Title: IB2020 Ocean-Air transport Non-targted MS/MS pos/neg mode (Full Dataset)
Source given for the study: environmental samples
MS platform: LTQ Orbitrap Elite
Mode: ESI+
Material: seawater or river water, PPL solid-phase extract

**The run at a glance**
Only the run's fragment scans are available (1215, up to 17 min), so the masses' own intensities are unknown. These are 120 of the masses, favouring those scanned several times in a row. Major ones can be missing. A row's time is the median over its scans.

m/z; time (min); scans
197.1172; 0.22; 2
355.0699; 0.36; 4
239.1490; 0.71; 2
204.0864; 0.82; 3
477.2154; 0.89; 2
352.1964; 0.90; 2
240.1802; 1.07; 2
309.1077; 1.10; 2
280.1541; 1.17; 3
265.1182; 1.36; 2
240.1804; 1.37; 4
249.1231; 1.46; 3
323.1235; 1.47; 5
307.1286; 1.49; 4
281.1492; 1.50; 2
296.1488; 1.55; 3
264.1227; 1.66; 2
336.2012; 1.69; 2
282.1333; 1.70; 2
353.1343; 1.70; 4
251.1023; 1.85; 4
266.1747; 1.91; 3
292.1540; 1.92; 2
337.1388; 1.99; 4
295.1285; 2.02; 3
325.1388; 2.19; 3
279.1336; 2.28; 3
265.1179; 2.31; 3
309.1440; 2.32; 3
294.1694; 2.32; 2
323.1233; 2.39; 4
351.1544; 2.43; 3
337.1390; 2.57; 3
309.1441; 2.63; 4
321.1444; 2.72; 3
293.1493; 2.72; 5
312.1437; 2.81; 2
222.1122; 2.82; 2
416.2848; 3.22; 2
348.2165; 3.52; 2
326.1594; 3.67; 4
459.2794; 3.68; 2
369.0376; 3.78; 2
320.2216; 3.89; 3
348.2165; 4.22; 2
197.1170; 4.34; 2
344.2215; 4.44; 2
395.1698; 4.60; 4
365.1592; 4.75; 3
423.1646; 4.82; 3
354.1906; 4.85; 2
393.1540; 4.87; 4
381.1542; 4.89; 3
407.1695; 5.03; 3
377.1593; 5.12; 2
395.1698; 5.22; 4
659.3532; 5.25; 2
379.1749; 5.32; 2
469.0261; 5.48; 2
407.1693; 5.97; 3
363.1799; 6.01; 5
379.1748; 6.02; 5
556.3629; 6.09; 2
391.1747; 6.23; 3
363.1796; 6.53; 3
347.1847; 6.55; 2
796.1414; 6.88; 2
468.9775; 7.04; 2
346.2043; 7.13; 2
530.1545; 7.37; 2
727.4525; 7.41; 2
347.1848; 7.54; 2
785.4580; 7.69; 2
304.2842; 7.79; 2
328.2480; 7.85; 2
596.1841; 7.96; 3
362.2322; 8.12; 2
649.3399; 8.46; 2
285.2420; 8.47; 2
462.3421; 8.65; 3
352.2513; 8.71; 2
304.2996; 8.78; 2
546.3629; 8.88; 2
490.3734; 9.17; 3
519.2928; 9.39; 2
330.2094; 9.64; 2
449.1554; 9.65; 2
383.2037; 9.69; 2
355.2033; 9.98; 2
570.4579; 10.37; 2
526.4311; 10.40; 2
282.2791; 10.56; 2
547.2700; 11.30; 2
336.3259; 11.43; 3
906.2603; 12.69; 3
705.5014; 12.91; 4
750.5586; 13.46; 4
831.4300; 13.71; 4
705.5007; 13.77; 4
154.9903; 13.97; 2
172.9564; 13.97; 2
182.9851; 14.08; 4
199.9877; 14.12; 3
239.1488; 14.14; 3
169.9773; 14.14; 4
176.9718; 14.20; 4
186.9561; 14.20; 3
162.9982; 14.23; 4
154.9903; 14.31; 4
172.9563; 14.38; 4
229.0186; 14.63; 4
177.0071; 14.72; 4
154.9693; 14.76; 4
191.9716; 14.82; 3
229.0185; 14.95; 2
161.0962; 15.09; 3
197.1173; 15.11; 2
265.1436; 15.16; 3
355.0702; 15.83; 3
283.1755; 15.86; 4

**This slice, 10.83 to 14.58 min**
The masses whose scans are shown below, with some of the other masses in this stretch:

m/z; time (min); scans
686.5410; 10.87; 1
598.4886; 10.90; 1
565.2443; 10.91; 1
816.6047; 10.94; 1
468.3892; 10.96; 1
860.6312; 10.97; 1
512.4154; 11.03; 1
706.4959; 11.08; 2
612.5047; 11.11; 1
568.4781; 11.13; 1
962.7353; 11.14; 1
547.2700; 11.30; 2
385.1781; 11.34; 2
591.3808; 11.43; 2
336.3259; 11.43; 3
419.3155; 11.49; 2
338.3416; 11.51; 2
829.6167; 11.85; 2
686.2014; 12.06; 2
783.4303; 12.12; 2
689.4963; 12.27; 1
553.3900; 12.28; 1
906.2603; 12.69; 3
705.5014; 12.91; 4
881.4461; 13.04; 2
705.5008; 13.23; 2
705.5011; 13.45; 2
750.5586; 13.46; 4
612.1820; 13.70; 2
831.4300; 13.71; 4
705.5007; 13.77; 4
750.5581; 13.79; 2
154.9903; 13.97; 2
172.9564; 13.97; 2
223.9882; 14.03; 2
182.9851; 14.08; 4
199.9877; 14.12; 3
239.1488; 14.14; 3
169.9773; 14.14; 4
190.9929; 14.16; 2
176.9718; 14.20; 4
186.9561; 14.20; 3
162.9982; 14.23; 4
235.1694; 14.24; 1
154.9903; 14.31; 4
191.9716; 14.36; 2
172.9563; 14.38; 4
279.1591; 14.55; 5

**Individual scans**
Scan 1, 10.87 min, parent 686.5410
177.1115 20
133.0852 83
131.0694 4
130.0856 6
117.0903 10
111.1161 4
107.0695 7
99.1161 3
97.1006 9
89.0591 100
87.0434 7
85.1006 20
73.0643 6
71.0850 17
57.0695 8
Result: Tentatively CCCCCCCCCCCCCCCOCCOCCOCCOCCOCCOCCOCCOCCOCCOCCO or a related isomer (C35H72O11, [M+NH4]+). (p = 0.52).
Peaks:
- 177.1115 = C8H17O4+
- 133.0852 = C6H13O3+
- 131.0694 = C6H11O3+
- 117.0903 = C6H13O2+
- 107.0695 = C4H11O3+
- 97.1006 = C7H13+
- 89.0591 = C4H9O2+
- 87.0434 = C4H7O2+
- 85.1006 = C6H13+
- 73.0643 = C4H9O+
- 71.0850 = C5H11+
- 57.0695 = C4H9+
Ranked candidates for C35H72O11 [M+NH4]+:
- 40% CCCCCCCCCCCCCCCOCCOCCOCCOCCOCCOCCOCCOCCOCCOCCO
- 60% something else

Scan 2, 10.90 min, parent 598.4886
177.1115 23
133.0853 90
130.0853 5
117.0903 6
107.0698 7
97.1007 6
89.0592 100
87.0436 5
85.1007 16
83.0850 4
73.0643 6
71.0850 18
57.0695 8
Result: Tentatively CCCCCCCCCCCCCCCOCCOCCOCCOCCOCCOCCOCCOCCO or a related isomer (C31H64O9, [M+NH4]+). (p = 0.63).
Peaks:
- 117.0903 = C6H13O2+
- 107.0698 = C4H11O3+
- 97.1007 = C7H13+
- 87.0436 = C4H7O2+
- 85.1007 = C6H13+
- 83.0850 = C6H11+
- 73.0643 = C4H9O+
- 71.0850 = C5H11+
- 57.0695 = C4H9+

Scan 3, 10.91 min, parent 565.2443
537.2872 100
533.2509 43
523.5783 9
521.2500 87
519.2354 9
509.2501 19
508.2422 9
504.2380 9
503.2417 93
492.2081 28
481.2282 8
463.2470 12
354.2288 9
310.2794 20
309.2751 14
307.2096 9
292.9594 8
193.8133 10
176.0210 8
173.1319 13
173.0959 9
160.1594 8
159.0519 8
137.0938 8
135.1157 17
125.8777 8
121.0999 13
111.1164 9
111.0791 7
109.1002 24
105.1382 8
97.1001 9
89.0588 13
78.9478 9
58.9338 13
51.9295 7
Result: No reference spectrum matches. No formula scored well. Small ions: 173.1319 C13H17+, 135.1157 C10H15+, 111.1164 C8H15+, 109.1002 C8H13+, 89.0588 C4H9O2+.

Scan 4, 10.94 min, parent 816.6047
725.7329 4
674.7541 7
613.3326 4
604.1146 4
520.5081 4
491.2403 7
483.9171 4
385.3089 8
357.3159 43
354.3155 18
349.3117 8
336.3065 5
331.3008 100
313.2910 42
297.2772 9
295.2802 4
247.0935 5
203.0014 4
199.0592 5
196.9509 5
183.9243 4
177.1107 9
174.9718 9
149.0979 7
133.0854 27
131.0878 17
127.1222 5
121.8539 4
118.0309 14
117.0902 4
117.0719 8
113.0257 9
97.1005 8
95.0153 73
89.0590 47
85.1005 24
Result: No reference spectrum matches. No formula scored well. Small ions: 133.0854 C6H13O3+, 97.1005 C7H13+, 89.0590 C4H9O2+, 85.1005 C6H13+. Often a marker: 133.0854 (polyethylene glycol unit), 89.0590 (polyethylene glycol unit); isomers are possible.

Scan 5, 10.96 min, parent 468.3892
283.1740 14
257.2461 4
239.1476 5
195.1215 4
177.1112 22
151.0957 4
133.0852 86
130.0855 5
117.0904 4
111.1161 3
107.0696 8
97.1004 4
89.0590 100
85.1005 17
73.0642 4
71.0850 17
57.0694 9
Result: Tentatively Hexaethylene glycol monododecyl ether, CCCCCCCCCCCCOCCOCCOCCOCCOCCOCCO or a related isomer (C24H50O7, [M+NH4]+). (p = 0.57).
Peaks:
- 283.1740 = C12H27O7+
- 257.2461 = C16H33O2+
- 239.1476 = C10H23O6+
- 195.1215 = C8H19O5+
- 151.0957 = C6H15O4+
- 107.0696 = C4H11O3+
- 85.1005 = C6H13+
- 71.0850 = C5H11+
- 57.0694 = C4H9+

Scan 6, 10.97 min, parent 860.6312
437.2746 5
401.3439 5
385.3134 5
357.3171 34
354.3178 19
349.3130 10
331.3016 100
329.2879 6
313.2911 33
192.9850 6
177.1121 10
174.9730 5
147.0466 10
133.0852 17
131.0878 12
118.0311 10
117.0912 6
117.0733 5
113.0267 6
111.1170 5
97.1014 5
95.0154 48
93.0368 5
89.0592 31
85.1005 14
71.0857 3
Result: Tentative composition C43H90NO15+. This spectrum alone may not be enough to confirm it.

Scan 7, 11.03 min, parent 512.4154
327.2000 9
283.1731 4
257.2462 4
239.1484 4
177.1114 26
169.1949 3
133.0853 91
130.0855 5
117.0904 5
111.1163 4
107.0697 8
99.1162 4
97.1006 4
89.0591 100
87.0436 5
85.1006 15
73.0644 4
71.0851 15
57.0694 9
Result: Tentatively Dodecylheptaglycol, CCCCCCCCCCCCOCCOCCOCCOCCOCCOCCOCCO or a related isomer (C26H54O8, [M+NH4]+). (p = 0.69). Class: Organooxygen compounds.
Peaks:
- 327.2000 = C14H31O8+
- 283.1731 = C12H27O7+
- 257.2462 = C16H33O2+
- 239.1484 = C10H23O6+
- 177.1114 = C8H17O4+
- 133.0853 = C6H13O3+
- 117.0904 = C6H13O2+
- 111.1163 = C8H15+
- 107.0697 = C4H11O3+
- 97.1006 = C7H13+
- 89.0591 = C4H9O2+
- 87.0436 = C4H7O2+
- 85.1006 = C6H13+
- 71.0851 = C5H11+
- 57.0694 = C4H9+

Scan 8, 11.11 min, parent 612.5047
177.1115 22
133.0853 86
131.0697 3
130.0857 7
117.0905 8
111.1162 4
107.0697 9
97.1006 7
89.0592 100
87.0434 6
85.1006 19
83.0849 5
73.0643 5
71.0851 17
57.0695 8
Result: Tentatively CCCCCCCCCCCCCCCCOCCOCCOCCOCCOCCOCCOCCOCCO or a related isomer (C32H66O9, [M+NH4]+). (p = 0.70). Class: Organooxygen compounds.
Peaks:
- 117.0905 = C6H13O2+
- 111.1162 = C8H15+
- 107.0697 = C4H11O3+
- 97.1006 = C7H13+
- 87.0434 = C4H7O2+
- 85.1006 = C6H13+
- 83.0849 = C6H11+
- 73.0643 = C4H9O+
- 71.0851 = C5H11+
- 57.0695 = C4H9+

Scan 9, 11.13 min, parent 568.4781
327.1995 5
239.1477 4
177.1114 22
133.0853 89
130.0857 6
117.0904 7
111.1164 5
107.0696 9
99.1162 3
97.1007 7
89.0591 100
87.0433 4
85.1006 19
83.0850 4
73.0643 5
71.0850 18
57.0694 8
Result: Tentatively CCCCCCCCCCCCCCCCOCCOCCOCCOCCOCCOCCOCCO or a related isomer (C30H62O8, [M+NH4]+). (p = 0.68).
Peaks:
- 327.1995 = C14H31O8+
- 239.1477 = C10H23O6+
- 117.0904 = C6H13O2+
- 111.1164 = C8H15+
- 107.0696 = C4H11O3+
- 97.1007 = C7H13+
- 87.0433 = C4H7O2+
- 85.1006 = C6H13+
- 83.0850 = C6H11+
- 73.0643 = C4H9O+
- 71.0850 = C5H11+
- 57.0694 = C4H9+

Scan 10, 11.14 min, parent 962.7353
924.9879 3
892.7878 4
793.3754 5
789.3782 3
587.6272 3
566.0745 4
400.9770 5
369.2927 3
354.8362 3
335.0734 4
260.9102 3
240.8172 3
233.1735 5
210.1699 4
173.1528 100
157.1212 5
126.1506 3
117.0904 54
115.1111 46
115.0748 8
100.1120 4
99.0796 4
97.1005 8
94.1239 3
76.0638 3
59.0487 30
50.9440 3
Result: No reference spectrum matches. No formula scored well. Small ions: 173.1528 C10H21O2+, 117.0904 C6H13O2+, 115.1111 C7H15O+, 115.0748 C6H11O2+, 97.1005 C7H13+, 59.0487 C3H7O+.

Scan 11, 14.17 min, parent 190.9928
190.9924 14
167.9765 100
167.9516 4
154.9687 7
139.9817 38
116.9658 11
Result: Reads as inorganic or metal-containing ion. (p = 0.80)

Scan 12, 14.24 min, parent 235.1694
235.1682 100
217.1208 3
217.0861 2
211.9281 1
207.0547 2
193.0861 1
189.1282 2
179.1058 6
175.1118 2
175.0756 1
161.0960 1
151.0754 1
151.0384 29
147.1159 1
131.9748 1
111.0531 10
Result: Tentative composition C15H23O2+. This spectrum alone may not be enough to confirm it.

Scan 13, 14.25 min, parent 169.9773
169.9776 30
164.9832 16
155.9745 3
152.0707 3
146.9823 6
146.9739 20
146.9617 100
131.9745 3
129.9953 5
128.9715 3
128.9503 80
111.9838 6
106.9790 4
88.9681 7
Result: Reads as inorganic or metal-containing ion. (p = 0.80)

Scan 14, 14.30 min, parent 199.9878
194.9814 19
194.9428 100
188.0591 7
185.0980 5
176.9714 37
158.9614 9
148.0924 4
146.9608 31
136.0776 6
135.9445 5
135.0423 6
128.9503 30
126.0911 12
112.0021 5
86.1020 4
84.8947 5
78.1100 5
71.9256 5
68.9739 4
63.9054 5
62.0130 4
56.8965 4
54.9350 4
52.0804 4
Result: Reads as inorganic or metal-containing ion. (p = 0.80)

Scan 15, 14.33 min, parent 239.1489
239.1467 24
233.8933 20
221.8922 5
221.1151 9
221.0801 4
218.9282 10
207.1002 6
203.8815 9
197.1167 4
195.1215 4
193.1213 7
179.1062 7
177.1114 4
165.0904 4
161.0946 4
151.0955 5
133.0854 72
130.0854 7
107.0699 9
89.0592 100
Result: Likely pentaethylene glycol, OCCOCCOCCOCCOCCO (C10H22O6, [M+H]+). (p = 0.78).
Peaks:
- 239.1467 = C10H23O6+ (precursor)
- 195.1215 = C8H19O5+
- 177.1114 = C8H17O4+ from *CCOCCOCCOCCO
- 151.0955 = C6H15O4+ from *OCCOCCOCCO
- 133.0854 = C6H13O3+ from *CCOCCOCCO
- 107.0699 = C4H11O3+ from *OCCOCCO
- 89.0592 = C4H9O2+ from *CCOCCO
Ranked candidates for C10H22O6 [M+H]+:
- 78% pentaethylene glycol, OCCOCCOCCOCCOCCO
- 22% something else

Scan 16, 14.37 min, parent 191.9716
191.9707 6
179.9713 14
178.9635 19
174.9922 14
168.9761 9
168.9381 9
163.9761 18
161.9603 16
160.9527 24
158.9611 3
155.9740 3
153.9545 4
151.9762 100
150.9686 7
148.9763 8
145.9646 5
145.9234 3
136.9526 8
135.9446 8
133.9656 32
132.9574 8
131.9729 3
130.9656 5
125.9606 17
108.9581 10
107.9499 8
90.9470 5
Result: Reads as inorganic or metal-containing ion. (p = 0.80)

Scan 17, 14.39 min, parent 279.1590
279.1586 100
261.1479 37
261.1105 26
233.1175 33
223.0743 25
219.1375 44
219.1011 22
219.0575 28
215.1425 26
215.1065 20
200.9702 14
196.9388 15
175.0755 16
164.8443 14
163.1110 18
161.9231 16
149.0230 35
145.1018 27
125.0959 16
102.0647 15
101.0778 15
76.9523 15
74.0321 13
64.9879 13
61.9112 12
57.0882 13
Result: Likely formula C16H22O4 ([M+H]+, ion C16H23O4+).

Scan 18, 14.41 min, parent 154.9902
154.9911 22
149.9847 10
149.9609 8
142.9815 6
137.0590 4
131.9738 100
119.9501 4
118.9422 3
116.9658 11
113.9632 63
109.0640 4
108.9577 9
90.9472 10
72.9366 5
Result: Reads as inorganic or metal-containing ion. (p = 0.80)

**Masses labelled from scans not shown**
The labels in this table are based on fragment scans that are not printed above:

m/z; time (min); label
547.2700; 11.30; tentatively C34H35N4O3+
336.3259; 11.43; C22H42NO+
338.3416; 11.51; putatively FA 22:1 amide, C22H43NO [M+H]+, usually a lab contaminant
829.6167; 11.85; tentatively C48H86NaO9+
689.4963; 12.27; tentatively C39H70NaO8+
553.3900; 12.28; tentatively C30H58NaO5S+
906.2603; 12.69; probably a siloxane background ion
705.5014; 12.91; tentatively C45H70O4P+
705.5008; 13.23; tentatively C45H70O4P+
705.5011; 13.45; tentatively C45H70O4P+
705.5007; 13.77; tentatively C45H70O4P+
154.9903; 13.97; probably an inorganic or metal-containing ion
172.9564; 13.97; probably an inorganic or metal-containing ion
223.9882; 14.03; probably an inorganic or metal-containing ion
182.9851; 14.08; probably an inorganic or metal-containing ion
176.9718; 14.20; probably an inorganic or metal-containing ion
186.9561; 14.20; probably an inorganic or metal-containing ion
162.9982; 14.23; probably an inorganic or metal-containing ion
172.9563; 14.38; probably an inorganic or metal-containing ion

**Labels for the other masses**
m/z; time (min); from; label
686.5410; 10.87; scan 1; tentatively CCCCCCCCCCCCCCCOCCOCCOCCOCCOCCOCCOCCOCCOCCOCCO or an isomer, C35H72O11 [M+NH4]+, usually a lab contaminant
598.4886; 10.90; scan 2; tentatively CCCCCCCCCCCCCCCOCCOCCOCCOCCOCCOCCOCCOCCO or an isomer, C31H64O9 [M+NH4]+, usually a lab contaminant
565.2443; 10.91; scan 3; no label
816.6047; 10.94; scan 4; no label
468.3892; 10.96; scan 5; tentatively Hexaethylene glycol monododecyl ether or an isomer, C24H50O7 [M+NH4]+, usually a lab contaminant
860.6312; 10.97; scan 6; tentatively C43H90NO15+
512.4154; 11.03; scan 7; tentatively Dodecylheptaglycol or an isomer, C26H54O8 [M+NH4]+, usually a lab contaminant
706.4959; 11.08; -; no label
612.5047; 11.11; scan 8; tentatively CCCCCCCCCCCCCCCCOCCOCCOCCOCCOCCOCCOCCOCCO or an isomer, C32H66O9 [M+NH4]+, usually a lab contaminant
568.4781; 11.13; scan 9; tentatively CCCCCCCCCCCCCCCCOCCOCCOCCOCCOCCOCCOCCO or an isomer, C30H62O8 [M+NH4]+, usually a lab contaminant
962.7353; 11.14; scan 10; no label
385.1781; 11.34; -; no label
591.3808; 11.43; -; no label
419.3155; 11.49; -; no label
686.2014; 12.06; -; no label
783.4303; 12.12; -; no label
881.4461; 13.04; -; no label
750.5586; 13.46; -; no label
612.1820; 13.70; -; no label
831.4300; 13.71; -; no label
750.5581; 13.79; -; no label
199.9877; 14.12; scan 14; probably an inorganic or metal-containing ion
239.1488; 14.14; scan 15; likely pentaethylene glycol, C10H22O6 [M+H]+, usually a lab contaminant
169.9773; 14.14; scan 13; probably an inorganic or metal-containing ion
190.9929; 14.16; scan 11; probably an inorganic or metal-containing ion
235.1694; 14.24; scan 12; tentatively C15H23O2+
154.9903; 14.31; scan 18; probably an inorganic or metal-containing ion
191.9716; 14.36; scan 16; probably an inorganic or metal-containing ion
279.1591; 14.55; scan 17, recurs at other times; probably C16H22O4 [M+H]+ (perhaps background, or a peak's tail)